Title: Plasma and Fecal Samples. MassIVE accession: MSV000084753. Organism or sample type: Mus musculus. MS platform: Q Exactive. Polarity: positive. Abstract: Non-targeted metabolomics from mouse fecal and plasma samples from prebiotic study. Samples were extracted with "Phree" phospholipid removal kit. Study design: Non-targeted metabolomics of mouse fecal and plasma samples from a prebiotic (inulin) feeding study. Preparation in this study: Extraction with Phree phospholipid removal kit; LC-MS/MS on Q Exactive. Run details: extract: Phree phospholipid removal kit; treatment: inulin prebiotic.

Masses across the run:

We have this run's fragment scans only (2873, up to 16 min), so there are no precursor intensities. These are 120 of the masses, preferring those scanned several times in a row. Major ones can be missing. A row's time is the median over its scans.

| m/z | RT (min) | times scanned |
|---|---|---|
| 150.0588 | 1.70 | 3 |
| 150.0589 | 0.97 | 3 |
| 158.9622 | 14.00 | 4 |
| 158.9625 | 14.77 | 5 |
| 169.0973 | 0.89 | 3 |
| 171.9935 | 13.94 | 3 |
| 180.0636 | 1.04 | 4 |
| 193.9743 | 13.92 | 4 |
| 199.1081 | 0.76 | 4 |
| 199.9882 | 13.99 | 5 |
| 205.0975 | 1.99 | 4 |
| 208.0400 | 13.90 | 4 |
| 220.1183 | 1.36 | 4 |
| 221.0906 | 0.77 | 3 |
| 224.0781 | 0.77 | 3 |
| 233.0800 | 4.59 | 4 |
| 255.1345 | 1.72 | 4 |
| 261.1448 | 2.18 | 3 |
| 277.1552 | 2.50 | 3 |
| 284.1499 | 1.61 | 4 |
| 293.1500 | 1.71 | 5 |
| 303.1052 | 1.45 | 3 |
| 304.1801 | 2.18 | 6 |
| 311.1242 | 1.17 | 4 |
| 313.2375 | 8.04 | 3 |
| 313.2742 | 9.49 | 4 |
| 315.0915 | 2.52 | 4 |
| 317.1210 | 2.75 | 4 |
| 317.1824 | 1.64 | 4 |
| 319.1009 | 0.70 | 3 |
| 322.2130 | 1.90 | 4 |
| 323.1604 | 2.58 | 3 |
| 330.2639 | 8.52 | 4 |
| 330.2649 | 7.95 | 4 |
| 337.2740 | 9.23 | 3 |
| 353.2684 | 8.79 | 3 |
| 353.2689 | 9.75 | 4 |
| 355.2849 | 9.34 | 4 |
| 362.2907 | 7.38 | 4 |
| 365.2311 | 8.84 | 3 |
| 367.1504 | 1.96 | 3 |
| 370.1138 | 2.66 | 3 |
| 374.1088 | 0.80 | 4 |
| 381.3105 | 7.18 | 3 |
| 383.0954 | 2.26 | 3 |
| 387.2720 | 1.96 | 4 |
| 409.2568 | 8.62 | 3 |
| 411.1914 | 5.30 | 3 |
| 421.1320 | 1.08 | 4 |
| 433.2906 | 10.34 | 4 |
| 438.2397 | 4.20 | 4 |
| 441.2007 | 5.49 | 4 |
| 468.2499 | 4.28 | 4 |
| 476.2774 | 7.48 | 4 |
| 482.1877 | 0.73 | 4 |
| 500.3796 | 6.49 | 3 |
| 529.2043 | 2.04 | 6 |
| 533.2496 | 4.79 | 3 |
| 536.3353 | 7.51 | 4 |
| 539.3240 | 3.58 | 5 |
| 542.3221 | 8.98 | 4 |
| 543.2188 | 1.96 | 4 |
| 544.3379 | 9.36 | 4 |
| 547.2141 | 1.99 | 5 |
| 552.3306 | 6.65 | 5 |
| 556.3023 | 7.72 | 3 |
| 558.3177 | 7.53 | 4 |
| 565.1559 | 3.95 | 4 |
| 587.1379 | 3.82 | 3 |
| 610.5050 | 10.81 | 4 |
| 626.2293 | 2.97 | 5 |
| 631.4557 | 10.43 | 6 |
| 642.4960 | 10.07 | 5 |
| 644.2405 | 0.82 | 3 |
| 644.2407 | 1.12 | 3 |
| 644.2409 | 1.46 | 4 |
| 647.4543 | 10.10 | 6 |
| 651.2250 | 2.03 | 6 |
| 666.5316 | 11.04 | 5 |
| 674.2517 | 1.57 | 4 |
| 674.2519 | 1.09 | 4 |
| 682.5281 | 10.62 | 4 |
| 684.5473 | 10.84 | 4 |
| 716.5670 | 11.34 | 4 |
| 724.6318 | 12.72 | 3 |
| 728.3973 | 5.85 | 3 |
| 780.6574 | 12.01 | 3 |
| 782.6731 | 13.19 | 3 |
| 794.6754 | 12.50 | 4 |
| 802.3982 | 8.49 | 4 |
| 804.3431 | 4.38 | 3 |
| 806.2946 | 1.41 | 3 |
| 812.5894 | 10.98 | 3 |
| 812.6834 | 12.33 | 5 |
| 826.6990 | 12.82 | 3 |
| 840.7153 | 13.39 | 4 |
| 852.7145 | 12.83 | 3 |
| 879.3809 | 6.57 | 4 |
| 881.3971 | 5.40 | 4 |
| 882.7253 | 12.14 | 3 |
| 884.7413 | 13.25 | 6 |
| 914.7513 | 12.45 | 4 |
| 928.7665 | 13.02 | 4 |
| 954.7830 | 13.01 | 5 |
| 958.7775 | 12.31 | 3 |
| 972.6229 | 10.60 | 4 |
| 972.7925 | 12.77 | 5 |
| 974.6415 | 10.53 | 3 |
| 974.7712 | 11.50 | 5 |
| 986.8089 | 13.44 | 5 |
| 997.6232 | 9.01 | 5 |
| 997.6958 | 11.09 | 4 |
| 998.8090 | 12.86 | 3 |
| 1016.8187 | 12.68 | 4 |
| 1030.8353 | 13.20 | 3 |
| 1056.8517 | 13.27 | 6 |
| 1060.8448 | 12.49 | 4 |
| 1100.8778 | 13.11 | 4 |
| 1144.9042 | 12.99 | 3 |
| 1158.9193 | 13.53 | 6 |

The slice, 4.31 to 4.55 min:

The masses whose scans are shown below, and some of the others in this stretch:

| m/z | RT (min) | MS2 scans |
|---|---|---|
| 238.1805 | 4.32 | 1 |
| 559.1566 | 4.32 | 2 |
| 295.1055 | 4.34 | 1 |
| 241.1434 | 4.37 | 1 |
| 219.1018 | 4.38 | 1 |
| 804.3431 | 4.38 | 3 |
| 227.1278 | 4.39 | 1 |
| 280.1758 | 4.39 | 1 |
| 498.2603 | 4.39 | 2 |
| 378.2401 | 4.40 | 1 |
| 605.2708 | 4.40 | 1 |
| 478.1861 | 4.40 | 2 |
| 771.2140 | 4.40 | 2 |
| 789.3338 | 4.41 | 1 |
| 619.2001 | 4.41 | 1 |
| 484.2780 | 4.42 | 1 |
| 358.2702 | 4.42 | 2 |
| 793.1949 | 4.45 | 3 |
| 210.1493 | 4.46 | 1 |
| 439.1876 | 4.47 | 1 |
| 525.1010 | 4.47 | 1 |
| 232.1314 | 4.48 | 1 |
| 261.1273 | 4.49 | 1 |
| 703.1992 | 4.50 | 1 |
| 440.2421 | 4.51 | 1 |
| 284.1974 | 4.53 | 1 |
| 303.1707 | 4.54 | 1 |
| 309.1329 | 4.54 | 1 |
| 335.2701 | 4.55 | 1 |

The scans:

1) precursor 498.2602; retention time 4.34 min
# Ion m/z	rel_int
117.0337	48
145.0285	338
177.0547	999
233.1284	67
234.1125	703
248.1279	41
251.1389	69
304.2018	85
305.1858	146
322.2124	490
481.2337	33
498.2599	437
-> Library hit: Di-feruloyl-spermidine; C27H35N3O6; [M+H]+; COc1cc(C=CC(=O)NCCCCNCCCNC(=O)C=Cc2ccc(O)c(OC)c2)ccc1O.

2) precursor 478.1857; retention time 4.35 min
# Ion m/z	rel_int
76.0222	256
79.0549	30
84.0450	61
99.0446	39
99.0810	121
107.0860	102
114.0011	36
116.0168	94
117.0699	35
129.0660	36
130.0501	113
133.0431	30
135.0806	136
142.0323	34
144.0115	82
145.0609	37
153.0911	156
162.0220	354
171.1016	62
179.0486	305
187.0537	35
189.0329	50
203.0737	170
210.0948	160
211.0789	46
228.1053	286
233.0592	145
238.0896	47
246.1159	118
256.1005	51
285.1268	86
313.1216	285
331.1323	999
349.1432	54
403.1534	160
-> Fragments: 331.1323 C14H23N2O5S+, 228.1053 C11H18NO2S+, 162.0220 C5H8NO3S+. Likely formula C19H31N3O9S ([M+H]+, ion C19H32N3O9S+).
Chance of each structure for C19H31N3O9S [M+H]+: 0.05 CCCCCC(=O)C(CC(=O)O)SCC(NC(=O)CCC(N)C(=O)O)C(=O)NCC(=O)O (in silico) | 0.04 NC(CCC(=O)NC(CSC1CC(=O)OC1CCCCCO)C(=O)NCC(=O)O)C(=O)O (in silico) | 0.03 CCCCCC(=O)CC(SCC(NC(=O)CCC(N)C(=O)O)C(=O)NCC(=O)O)C(=O)O (in silico) | 0.88 not listed

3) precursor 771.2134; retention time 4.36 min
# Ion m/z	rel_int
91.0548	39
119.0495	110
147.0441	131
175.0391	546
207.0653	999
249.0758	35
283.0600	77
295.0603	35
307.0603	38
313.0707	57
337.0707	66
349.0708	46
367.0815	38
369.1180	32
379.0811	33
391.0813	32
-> Assigned product ions: 207.0653 C11H11O4+, 175.0391 C10H7O3+, 147.0441 C9H7O2+. Composition C37H39O18+; not identified further.

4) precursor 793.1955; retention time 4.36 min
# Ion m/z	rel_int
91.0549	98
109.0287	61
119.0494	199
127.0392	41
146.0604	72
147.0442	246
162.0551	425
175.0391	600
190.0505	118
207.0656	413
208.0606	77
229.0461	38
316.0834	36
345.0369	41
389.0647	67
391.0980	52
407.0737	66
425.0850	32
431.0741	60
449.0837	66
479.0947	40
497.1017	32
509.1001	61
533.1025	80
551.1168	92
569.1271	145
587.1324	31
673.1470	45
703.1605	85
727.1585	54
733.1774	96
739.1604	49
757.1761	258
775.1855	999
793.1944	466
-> Losses from the precursor: H2O to 775.1855, 2 H2O to 757.1761. Peaks explained: 775.1855 C37H36NaO17+, 207.0656 C11H11O4+, 175.0391 C10H7O3+. Tentatively COc1cc(C=CC(=O)OC2C(c3c(O)c(C4OCC(O)C(O)C4O)c(O)c4c(=O)cc(-c5ccc(O)cc5)oc34)OC(CO)C(O)C2O)cc(OC)c1O or a related isomer (C37H38O18, [M+Na]+). Class: Flavonoids.

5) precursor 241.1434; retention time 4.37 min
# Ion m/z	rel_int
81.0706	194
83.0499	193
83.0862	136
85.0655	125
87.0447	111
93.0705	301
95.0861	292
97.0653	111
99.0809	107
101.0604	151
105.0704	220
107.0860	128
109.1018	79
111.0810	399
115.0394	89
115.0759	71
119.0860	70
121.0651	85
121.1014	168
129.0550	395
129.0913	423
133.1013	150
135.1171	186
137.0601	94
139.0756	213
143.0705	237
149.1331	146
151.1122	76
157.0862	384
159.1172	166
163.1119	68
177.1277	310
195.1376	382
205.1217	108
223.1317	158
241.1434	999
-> Losses from the precursor: 2 H2O to 205.1217, CH2O2 to 195.1376, CH2O2 + H2O to 177.1277, C6H10O4 to 95.0861. Fragment formulas: 129.0913 C7H13O2+, 129.0550 C6H9O3+, 111.0810 C7H11O+. Likely formula C13H20O4 ([M+H]+, ion C13H21O4+).

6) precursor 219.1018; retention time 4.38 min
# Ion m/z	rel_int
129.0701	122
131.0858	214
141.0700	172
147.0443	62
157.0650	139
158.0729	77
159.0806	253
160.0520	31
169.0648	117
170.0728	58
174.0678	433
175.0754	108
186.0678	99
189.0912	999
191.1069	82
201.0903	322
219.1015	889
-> Assigned ions: 189.0912 C12H13O2+, 159.0806 C11H11O+, 157.0650 C11H9O+, 141.0700 C11H9+, 131.0858 C10H11+, 129.0701 C10H9+. Composition C13H15O3+; not identified further.

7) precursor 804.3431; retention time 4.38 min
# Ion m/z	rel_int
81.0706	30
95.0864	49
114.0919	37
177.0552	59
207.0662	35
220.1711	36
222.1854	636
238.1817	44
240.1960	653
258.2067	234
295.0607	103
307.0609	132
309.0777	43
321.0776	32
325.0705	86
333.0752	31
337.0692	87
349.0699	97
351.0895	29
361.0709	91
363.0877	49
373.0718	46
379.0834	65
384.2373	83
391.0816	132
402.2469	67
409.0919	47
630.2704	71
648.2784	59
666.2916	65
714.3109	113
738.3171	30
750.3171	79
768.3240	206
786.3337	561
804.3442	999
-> Losses from the precursor: H2O to 786.3337, 2 H2O to 768.3240. Low-mass fragments fit 114.0919 C6H12NO+, 95.0864 C7H11+.

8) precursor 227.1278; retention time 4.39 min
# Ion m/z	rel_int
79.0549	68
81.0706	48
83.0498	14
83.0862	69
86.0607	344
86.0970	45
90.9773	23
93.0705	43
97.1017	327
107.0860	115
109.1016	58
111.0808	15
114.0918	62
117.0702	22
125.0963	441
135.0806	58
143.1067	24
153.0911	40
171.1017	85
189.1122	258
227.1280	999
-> Losses from the precursor: C6H10O4 to 81.0706. Low-mass fragments fit 109.1016 C8H13+, 107.0860 C8H11+, 97.1017 C7H13+, 83.0862 C6H11+, 79.0549 C6H7+.

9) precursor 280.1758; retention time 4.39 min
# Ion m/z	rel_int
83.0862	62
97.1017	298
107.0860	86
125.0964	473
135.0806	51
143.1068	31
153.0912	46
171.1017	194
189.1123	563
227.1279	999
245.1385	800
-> Assigned product ions: 245.1385 C12H21O5+, 227.1279 C12H19O4+. Likely formula C12H22O6 ([M+NH4]+, ion C12H26NO6+).

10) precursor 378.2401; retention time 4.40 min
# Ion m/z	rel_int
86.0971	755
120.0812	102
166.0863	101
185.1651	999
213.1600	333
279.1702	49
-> Tentatively Ile-Val-Phe, CCC(C)C(N)C(=O)NC(C(=O)NC(Cc1ccccc1)C(=O)O)C(C)C or a related isomer (C20H31N3O4, [M+H]+). Class: Polypeptides.
Chance of each structure for C20H31N3O4 [M+H]+: 0.13 Ile-Val-Phe, CCC(C)C(N)C(=O)NC(C(=O)NC(Cc1ccccc1)C(=O)O)C(C)C | 0.10 Leu-Val-Phe, CC(C)CC(N)C(=O)NC(C(=O)NC(Cc1ccccc1)C(=O)O)C(C)C | 0.07 Val-Leu-Phe, CC(C)CC(NC(=O)C(N)C(C)C)C(=O)NC(Cc1ccccc1)C(=O)O | 0.06 Val-Ile-Phe, CCC(C)C(NC(=O)C(N)C(C)C)C(=O)NC(Cc1ccccc1)C(=O)O | 0.64 not listed

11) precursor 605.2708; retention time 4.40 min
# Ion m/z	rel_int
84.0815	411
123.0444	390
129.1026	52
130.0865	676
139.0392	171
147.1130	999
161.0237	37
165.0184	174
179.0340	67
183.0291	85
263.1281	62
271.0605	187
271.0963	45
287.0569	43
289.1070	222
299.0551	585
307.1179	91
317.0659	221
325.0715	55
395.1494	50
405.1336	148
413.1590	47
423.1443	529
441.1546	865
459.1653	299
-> Low-mass fragments fit 147.1130 C6H15N2O2+, 130.0865 C6H12NO2+, 129.1026 C6H13N2O+, 123.0444 C7H7O2+, 84.0815 C5H10N+. Commonly read as 84.0815 (lysine or pipecolate immonium), though other structures fit.

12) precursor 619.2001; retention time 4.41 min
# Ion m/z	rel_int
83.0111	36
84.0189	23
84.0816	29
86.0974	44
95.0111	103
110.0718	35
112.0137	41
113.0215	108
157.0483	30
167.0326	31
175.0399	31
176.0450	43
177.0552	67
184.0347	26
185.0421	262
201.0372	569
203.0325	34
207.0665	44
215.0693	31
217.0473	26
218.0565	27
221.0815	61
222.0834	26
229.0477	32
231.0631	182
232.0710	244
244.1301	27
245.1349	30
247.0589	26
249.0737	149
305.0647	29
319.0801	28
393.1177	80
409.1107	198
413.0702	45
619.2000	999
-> Assigned product ions: 409.1107 C17H22NaO10+, 201.0372 C6H10NaO6+, 185.0421 C6H10NaO5+. Likely formula C28H36O14 ([M+Na]+, ion C28H36NaO14+).

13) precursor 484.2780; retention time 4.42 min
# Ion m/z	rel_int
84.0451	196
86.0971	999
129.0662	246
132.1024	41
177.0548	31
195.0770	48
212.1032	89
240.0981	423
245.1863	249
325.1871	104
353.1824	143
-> Assigned ions: 245.1863 C12H25N2O3+, 240.0981 C10H14N3O4+, 129.0662 C5H9N2O2+, 86.0971 C5H12N+. Likely formula C22H37N5O7 ([M+H]+, ion C22H38N5O7+).
Chance of each structure for C22H37N5O7 [M+H]+: 0.06 CCC(C)C(NC(=O)C(NC(=O)C(CCC(N)=O)NC(=O)C1CCC(=O)N1)C(C)CC)C(=O)O (in silico) | 0.04 CCC(C)C(NC(=O)C(CCC(N)=O)NC(=O)C1CCC(=O)N1)C(=O)NC(CC(C)C)C(=O)O (in silico) | 0.90 not listed

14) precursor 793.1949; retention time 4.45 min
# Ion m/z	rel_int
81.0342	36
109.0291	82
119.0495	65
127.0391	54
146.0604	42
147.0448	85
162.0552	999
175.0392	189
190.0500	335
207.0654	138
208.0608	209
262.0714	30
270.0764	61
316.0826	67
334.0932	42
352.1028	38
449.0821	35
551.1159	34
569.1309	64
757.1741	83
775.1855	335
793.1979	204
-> Losses from the precursor: H2O to 775.1855. Composition C37H38NaO18+; not identified further. This scan alone may not settle the call. Much of the strong signal is not assigned to this ion.

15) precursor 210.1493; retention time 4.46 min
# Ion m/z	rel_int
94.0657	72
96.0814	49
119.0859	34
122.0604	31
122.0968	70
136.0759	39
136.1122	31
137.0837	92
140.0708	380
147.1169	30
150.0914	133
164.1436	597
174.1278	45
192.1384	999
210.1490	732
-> Assigned product ions: 192.1384 C12H18NO+, 164.1436 C11H18N+, 150.0914 C9H12NO+, 140.0708 C7H10NO2+. Likely formula C12H19NO2 ([M+H]+, ion C12H20NO2+).

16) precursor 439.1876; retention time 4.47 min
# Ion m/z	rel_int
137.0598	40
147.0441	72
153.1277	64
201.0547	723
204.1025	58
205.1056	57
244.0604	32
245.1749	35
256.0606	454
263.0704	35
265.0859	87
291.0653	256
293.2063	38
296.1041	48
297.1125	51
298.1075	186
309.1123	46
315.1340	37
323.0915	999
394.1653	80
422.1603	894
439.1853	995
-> Fragment formulas: 422.1603 C24H24NO6+, 323.0915 C19H15O5+, 256.0606 C14H10NO4+, 201.0547 C12H9O3+. Composition C24H27N2O6+; not identified further.

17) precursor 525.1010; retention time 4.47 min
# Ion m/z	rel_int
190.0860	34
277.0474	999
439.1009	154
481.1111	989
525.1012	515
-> Losses from the precursor: CO2 to 481.1111, C3H2O3 to 439.1009. Fragments: 481.1111 C23H22NaO10+, 439.1009 C21H20NaO9+, 277.0474 C15H10NaO4+. [M+Na]+ of C24H22O12; probably Malonyldaidzin, O=C(O)CC(=O)OCC1OC(Oc2ccc3c(=O)c(-c4ccc(O)cc4)coc3c2)C(O)C(O)C1O or a near isomer.
Chance of each structure for C24H22O12 [M+Na]+: 0.27 Malonyldaidzin, O=C(O)CC(=O)OCC1OC(Oc2ccc3c(=O)c(-c4ccc(O)cc4)coc3c2)C(O)C(O)C1O | 0.14 O=C(O)CC(=O)OCC1OC(Oc2cc(O)c3c(=O)cc(-c4ccccc4)oc3c2)C(O)C(O)C1O | 0.05 O=C(O)CC(=O)OCC1OC(Oc2cc(O)c3c(=O)c(-c4ccccc4)coc3c2)C(O)C(O)C1O | 0.04 O=C(O)CC(=O)OCC1OC(Oc2cccc3c(=O)c(-c4ccc(O)cc4)coc23)C(O)C(O)C1O | 0.50 not listed

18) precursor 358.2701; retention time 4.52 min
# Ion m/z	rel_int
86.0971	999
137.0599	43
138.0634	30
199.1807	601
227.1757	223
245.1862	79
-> Fragments: 199.1807 C11H23N2O+, 86.0971 C5H12N+. Likely formula C18H35N3O4 ([M+H]+, ion C18H36N3O4+).
Chance of each structure for C18H35N3O4 [M+H]+: 0.15 Leu-leu-leu, CC(C)CC(N)C(=O)NC(CC(C)C)C(=O)NC(CC(C)C)C(=O)O | 0.04 Ile-Ile-Ile, CCC(C)C(N)C(=O)NC(C(=O)NC(C(=O)O)C(C)CC)C(C)CC | 0.81 not listed

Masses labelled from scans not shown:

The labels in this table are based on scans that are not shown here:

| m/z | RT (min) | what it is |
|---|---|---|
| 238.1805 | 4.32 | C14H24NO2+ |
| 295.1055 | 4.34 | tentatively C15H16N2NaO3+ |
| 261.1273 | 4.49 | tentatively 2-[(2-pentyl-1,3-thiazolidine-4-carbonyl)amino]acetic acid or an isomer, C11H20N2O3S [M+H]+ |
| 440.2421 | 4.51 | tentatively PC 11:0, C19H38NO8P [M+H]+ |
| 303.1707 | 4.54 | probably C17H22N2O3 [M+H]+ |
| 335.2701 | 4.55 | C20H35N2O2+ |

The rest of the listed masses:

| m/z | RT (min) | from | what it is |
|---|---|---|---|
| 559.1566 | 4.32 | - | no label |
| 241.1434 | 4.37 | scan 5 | probably C13H20O4 [M+H]+ |
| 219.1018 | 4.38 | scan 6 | C13H15O3+ |
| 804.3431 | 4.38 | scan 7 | no label |
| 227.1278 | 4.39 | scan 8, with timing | probably [M+H-2H2O]+ of the molecule that gives 280.1758 (C12H22O6) |
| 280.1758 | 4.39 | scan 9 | probably C12H22O6 [M+NH4]+ |
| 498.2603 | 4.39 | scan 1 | putatively Di-feruloyl-spermidine, C27H35N3O6 [M+H]+ |
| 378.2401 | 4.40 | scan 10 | tentatively Ile-Val-Phe or an isomer, C20H31N3O4 [M+H]+ |
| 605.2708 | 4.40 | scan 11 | no label |
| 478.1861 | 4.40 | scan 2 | probably C19H31N3O9S [M+H]+ |
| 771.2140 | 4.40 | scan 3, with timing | probably [M+H]+ of the molecule that gives 793.1949 (C37H38O18) |
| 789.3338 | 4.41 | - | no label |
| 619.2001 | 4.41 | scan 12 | probably C28H36O14 [M+Na]+ |
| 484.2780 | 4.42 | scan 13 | probably C22H37N5O7 [M+H]+ |
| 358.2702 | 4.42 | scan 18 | probably C18H35N3O4 [M+H]+ |
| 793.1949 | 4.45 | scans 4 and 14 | tentatively COc1cc(C=CC(=O)OC2C(c3c(O)c(C4OCC(O)C(O)C4O)c(O)c4c(=O)cc(-c5ccc(O)cc5)oc34)OC(CO)C(O)C2O)cc(OC)c1O or an isomer, C37H38O18 [M+Na]+ |
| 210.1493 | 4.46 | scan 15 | probably C12H19NO2 [M+H]+ |
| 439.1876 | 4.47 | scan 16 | C24H27N2O6+ |
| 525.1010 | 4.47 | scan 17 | likely Malonyldaidzin or an isomer, C24H22O12 [M+Na]+ |
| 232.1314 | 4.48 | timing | probably [M+Na]+ of the molecule that gives 210.1493 (C12H19NO2) |
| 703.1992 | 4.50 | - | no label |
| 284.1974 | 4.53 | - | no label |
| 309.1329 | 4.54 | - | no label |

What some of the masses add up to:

- At 4.39 min, 2 masses probably come from one molecule, C12H22O6: 280.1758 [M+NH4]+ and 227.1278 [M+H-2H2O]+.
- At 4.45 min, 2 masses probably come from one molecule, tentatively COc1cc(C=CC(=O)OC2C(c3c(O)c(C4OCC(O)C(O)C4O)c(O)c4c(=O)cc(-c5ccc(O)cc5)oc34)OC(CO)C(O)C2O)cc(OC)c1O or an isomer (C37H38O18): 793.1949 [M+Na]+ and 771.2140 [M+H]+.
- At 4.46 min, 2 masses probably come from one molecule, C12H19NO2: 210.1493 [M+H]+ and 232.1314 [M+Na]+.